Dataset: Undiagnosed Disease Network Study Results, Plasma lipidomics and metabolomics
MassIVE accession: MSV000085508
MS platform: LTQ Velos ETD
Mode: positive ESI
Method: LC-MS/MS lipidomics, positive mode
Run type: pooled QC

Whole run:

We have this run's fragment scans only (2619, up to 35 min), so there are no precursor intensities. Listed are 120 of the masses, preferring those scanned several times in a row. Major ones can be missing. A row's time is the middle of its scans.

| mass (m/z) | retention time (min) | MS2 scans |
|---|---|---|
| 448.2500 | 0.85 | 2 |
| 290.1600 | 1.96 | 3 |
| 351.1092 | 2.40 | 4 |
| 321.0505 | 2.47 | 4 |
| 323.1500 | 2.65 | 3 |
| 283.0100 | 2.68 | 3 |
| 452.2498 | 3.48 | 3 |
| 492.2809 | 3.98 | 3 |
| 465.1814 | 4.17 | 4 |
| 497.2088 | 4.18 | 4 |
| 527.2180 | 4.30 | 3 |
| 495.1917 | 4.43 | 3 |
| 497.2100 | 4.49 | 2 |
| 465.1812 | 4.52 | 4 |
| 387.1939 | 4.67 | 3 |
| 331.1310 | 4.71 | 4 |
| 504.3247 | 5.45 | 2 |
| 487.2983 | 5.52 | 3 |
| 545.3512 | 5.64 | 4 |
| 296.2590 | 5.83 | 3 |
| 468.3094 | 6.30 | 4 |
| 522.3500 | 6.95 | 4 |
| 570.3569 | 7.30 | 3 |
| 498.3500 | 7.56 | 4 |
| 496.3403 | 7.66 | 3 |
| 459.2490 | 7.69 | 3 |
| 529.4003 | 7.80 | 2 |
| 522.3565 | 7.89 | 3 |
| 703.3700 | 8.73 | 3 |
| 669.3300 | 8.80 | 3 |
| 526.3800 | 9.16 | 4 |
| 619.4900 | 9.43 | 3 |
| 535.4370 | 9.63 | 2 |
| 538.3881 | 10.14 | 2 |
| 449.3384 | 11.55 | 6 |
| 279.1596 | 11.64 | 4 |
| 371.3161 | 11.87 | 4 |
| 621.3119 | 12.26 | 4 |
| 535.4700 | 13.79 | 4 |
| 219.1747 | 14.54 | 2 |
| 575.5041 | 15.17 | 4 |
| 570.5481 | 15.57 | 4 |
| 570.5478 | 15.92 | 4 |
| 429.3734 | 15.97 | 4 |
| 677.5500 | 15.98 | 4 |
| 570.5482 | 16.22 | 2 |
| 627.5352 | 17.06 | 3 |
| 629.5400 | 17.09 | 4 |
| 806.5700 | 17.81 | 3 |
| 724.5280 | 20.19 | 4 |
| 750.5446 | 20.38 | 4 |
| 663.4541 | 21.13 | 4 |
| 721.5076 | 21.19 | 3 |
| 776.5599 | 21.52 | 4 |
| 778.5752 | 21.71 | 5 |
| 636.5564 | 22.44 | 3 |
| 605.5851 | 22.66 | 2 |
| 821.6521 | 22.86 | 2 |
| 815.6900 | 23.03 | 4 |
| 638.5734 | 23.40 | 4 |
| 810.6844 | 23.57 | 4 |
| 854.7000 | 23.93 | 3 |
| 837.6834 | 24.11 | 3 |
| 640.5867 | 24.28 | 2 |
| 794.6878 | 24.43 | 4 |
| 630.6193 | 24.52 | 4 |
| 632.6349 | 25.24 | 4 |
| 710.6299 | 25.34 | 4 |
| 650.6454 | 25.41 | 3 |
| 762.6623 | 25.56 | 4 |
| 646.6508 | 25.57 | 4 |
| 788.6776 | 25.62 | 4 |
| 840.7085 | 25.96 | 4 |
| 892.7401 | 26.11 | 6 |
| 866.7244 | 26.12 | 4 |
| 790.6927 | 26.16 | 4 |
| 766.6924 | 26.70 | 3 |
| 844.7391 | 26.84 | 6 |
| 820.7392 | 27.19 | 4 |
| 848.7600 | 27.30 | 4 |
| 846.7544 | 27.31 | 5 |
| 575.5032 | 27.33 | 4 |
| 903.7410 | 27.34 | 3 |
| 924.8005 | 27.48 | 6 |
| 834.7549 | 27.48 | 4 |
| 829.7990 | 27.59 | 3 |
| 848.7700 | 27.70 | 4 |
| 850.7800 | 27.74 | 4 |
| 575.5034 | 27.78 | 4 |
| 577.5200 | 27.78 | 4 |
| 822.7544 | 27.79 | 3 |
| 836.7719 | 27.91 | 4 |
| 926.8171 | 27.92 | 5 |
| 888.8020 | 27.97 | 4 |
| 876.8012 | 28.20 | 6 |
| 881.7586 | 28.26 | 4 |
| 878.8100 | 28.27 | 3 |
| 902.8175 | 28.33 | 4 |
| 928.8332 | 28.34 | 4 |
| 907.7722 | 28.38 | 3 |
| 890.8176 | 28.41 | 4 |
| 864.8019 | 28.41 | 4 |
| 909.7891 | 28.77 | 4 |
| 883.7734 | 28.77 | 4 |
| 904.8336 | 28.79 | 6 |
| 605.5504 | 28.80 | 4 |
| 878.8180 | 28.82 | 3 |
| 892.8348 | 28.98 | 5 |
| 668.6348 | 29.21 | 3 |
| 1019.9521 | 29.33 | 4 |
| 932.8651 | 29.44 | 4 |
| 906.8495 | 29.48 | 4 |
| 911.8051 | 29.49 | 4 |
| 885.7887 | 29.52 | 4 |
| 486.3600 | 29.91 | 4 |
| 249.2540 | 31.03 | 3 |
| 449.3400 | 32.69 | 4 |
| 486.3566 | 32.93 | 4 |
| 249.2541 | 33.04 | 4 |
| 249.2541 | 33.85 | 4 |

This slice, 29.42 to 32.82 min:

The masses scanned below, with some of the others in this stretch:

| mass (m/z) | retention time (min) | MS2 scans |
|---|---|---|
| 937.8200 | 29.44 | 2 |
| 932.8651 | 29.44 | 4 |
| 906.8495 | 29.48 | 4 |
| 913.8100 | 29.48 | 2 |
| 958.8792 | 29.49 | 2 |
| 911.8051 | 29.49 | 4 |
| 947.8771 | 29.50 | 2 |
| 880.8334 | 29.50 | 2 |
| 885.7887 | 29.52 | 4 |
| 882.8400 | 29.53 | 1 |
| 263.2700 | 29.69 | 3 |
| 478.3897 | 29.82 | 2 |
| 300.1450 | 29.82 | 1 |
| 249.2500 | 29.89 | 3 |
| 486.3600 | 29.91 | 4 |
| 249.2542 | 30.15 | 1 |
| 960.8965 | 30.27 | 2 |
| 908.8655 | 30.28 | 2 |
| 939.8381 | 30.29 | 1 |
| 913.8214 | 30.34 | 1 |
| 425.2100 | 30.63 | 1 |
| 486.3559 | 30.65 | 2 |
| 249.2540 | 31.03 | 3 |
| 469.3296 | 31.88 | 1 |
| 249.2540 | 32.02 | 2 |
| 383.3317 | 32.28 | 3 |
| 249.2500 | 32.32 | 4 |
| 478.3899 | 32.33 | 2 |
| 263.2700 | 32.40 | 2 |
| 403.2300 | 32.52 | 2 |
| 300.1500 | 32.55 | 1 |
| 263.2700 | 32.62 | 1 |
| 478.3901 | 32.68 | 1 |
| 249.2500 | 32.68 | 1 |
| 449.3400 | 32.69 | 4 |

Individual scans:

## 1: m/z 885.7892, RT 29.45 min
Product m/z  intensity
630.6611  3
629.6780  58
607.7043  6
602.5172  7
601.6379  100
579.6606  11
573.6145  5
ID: Ion formula C55H106NaO6+; adduct and structure open. This scan alone may not settle the call.

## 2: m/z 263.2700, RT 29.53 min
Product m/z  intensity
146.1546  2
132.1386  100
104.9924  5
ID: Ion formula probably C14H35N2O2+. Estimated probability 0.74.
Peaks:
- 132.1386 C7H18NO+

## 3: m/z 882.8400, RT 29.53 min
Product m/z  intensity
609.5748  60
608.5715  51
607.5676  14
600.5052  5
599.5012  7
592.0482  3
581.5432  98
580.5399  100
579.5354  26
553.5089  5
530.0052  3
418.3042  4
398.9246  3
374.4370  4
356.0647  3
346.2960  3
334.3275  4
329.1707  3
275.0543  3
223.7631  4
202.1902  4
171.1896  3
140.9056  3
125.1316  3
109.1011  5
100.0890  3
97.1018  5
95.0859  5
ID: Ion formula C55H110NO6+; adduct and structure open. The selected precursor is its M+2 isotope peak.

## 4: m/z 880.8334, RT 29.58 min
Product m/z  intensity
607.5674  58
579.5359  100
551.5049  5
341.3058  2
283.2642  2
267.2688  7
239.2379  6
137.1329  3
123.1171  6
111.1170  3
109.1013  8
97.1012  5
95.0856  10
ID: Lipid: TG 52:0 (C55H106O6, [M+NH4]+). Only the total of carbons and double bonds is known.
Peaks:
- 607.5674 C39H75O4+
- 579.5359 C37H71O4+
- 551.5049 C35H67O4+
- 267.2688 C18H35O+
- 239.2379 C16H31O+
- 123.1171 C9H15+
- 109.1013 C8H13+
- 97.1012 C7H13+
- 95.0856 C7H11+

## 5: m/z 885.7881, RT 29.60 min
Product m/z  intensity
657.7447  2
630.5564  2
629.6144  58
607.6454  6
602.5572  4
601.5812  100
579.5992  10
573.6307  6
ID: Comes out with scan 4, and the two masses fit one molecule, C55H106O6, as [M+NH4]+ there and [M+Na]+ here. The ion is then C55H106NaO6+.
Peaks:
- 601.5812 C37H77O5+

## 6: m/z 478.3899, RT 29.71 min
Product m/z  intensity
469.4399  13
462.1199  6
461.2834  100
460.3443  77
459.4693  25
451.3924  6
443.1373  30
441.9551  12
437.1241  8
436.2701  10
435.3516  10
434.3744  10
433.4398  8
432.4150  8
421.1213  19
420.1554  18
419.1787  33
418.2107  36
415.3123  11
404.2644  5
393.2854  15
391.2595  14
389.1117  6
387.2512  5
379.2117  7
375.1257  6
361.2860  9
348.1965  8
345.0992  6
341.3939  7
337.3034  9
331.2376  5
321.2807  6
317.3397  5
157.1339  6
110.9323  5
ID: Ion formula probably C29H52NO4+. This scan alone may not settle the call.

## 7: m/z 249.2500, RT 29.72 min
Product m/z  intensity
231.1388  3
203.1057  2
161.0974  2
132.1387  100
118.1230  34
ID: Unassigned.

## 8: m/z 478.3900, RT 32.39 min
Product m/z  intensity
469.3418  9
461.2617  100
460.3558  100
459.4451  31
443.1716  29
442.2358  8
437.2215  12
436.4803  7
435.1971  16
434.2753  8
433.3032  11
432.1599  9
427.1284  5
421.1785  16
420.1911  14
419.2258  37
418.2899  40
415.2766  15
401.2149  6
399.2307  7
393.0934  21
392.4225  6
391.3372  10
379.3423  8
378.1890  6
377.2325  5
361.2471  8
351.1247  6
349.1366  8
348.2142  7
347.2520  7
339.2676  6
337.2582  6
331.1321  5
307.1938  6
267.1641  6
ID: Ion formula probably C29H52NO4+. This scan alone may not settle the call.

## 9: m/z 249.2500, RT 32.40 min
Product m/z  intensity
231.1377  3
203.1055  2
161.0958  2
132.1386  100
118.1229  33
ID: Unknown.

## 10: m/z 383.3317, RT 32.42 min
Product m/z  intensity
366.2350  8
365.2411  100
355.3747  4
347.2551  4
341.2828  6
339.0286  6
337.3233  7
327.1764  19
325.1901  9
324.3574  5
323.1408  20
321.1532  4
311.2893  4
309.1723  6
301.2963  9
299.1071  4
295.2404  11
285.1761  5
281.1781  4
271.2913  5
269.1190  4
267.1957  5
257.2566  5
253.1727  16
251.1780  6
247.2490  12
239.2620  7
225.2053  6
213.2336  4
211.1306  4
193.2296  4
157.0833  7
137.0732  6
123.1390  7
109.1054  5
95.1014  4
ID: Ion formula probably C27H43O+. This scan alone may not settle the call.

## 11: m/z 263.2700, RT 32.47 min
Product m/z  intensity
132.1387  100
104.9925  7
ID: Ion formula probably C14H35N2O2+. Estimated probability 0.74.
Peaks:
- 132.1387 C7H18NO+

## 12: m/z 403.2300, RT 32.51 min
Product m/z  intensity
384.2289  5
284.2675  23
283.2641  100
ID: Formula candidates: C24H35O3S+, score 0.32.

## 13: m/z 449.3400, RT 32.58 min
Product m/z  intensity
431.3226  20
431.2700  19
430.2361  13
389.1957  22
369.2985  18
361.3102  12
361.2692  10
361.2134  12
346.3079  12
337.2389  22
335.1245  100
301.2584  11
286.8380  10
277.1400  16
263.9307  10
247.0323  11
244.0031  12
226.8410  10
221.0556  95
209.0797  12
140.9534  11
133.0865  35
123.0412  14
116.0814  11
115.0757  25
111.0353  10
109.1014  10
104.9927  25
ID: Ion formula probably C26H45N2O4+. This scan alone may not settle the call.

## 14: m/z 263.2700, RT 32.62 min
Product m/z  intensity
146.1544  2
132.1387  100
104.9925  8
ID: Ion formula probably C14H35N2O2+. Estimated probability 0.74.
Peaks:
- 132.1387 C7H18NO+

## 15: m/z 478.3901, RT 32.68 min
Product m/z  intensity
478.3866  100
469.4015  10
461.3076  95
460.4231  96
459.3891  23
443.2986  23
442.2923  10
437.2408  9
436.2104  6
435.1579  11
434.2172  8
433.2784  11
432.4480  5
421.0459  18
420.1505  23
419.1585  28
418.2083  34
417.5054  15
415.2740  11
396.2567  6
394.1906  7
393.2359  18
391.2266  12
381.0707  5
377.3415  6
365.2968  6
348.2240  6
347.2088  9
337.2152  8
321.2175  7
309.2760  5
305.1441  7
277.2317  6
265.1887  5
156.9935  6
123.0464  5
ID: Ion formula probably C29H52NO4+. This scan alone may not settle the call. Some main peaks are unassigned, so the spectrum may be mixed.

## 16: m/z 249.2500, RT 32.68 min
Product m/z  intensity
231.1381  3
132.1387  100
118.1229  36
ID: No annotation.

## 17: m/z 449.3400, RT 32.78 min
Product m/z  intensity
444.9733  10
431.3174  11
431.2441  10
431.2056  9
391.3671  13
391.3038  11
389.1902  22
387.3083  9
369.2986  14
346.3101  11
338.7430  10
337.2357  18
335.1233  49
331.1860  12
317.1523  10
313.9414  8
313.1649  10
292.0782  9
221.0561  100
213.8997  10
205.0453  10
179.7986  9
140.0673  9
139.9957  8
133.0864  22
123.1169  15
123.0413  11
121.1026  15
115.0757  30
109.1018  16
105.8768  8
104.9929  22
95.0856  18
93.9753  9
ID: Ion formula probably C26H45N2O4+. This scan alone may not settle the call.

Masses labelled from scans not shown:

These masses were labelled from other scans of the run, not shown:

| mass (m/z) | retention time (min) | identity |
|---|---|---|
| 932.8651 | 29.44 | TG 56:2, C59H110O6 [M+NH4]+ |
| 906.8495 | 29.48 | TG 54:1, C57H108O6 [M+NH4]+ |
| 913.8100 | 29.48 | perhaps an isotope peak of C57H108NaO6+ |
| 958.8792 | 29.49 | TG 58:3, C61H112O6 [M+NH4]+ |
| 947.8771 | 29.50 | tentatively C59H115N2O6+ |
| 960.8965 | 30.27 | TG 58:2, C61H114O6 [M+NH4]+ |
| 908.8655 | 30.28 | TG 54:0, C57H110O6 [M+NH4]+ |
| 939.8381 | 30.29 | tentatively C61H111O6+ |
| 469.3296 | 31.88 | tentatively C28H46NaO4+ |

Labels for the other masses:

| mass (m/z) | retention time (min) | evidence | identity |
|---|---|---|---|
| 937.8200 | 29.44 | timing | probably [M+Na]+ of the molecule that gives 932.8651 (TG 56:2) |
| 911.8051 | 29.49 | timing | probably [M+Na]+ of the molecule that gives 906.8495 (TG 54:1) |
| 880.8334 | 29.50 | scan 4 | TG 52:0, C55H106O6 [M+NH4]+ |
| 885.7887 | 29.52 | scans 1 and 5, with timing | probably [M+Na]+ of the molecule that gives 880.8334 (TG 52:0) |
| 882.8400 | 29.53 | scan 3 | perhaps an isotope peak of C55H110NO6+ |
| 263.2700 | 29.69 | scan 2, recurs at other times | tentatively C14H35N2O2+ (perhaps background, or a peak's tail) |
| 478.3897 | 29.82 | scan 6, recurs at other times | tentatively C29H52NO4+ (perhaps background, or a peak's tail) |
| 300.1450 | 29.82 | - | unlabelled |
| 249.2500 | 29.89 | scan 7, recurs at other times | unlabelled (perhaps background, or a peak's tail) |
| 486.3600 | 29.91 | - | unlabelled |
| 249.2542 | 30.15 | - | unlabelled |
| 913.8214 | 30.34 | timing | probably [M+Na]+ of the molecule that gives 908.8655 (TG 54:0) |
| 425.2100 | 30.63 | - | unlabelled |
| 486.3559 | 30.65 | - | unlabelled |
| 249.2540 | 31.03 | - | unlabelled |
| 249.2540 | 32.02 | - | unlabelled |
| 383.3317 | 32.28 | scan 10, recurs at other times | tentatively C27H43O+ (perhaps background, or a peak's tail) |
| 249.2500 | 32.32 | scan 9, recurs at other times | unlabelled (perhaps background, or a peak's tail) |
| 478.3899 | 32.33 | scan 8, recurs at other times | tentatively C29H52NO4+ (perhaps background, or a peak's tail) |
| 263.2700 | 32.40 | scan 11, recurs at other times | tentatively C14H35N2O2+ (perhaps background, or a peak's tail) |
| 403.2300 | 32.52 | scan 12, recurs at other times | unlabelled (perhaps background, or a peak's tail) |
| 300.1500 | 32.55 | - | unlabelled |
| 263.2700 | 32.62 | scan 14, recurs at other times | tentatively C14H35N2O2+ (perhaps background, or a peak's tail) |
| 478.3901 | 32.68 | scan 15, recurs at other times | tentatively C29H52NO4+ (the spectrum may be mixed) (perhaps background, or a peak's tail) |
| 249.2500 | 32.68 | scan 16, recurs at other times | unlabelled (perhaps background, or a peak's tail) |
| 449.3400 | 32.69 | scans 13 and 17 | tentatively C26H45N2O4+ |

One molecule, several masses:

- At 29.44 min, 2 masses probably come from one molecule, TG 56:2 (C59H110O6): 932.8651 [M+NH4]+ and 937.8200 [M+Na]+.
- At 29.48 min, 2 masses probably come from one molecule, TG 54:1 (C57H108O6): 906.8495 [M+NH4]+ and 911.8051 [M+Na]+.
- At 29.50 min, 2 masses probably come from one molecule, TG 52:0 (C55H106O6): 880.8334 [M+NH4]+ and 885.7887 [M+Na]+.
- At 30.28 min, 2 masses probably come from one molecule, TG 54:0 (C57H110O6): 908.8655 [M+NH4]+ and 913.8214 [M+Na]+.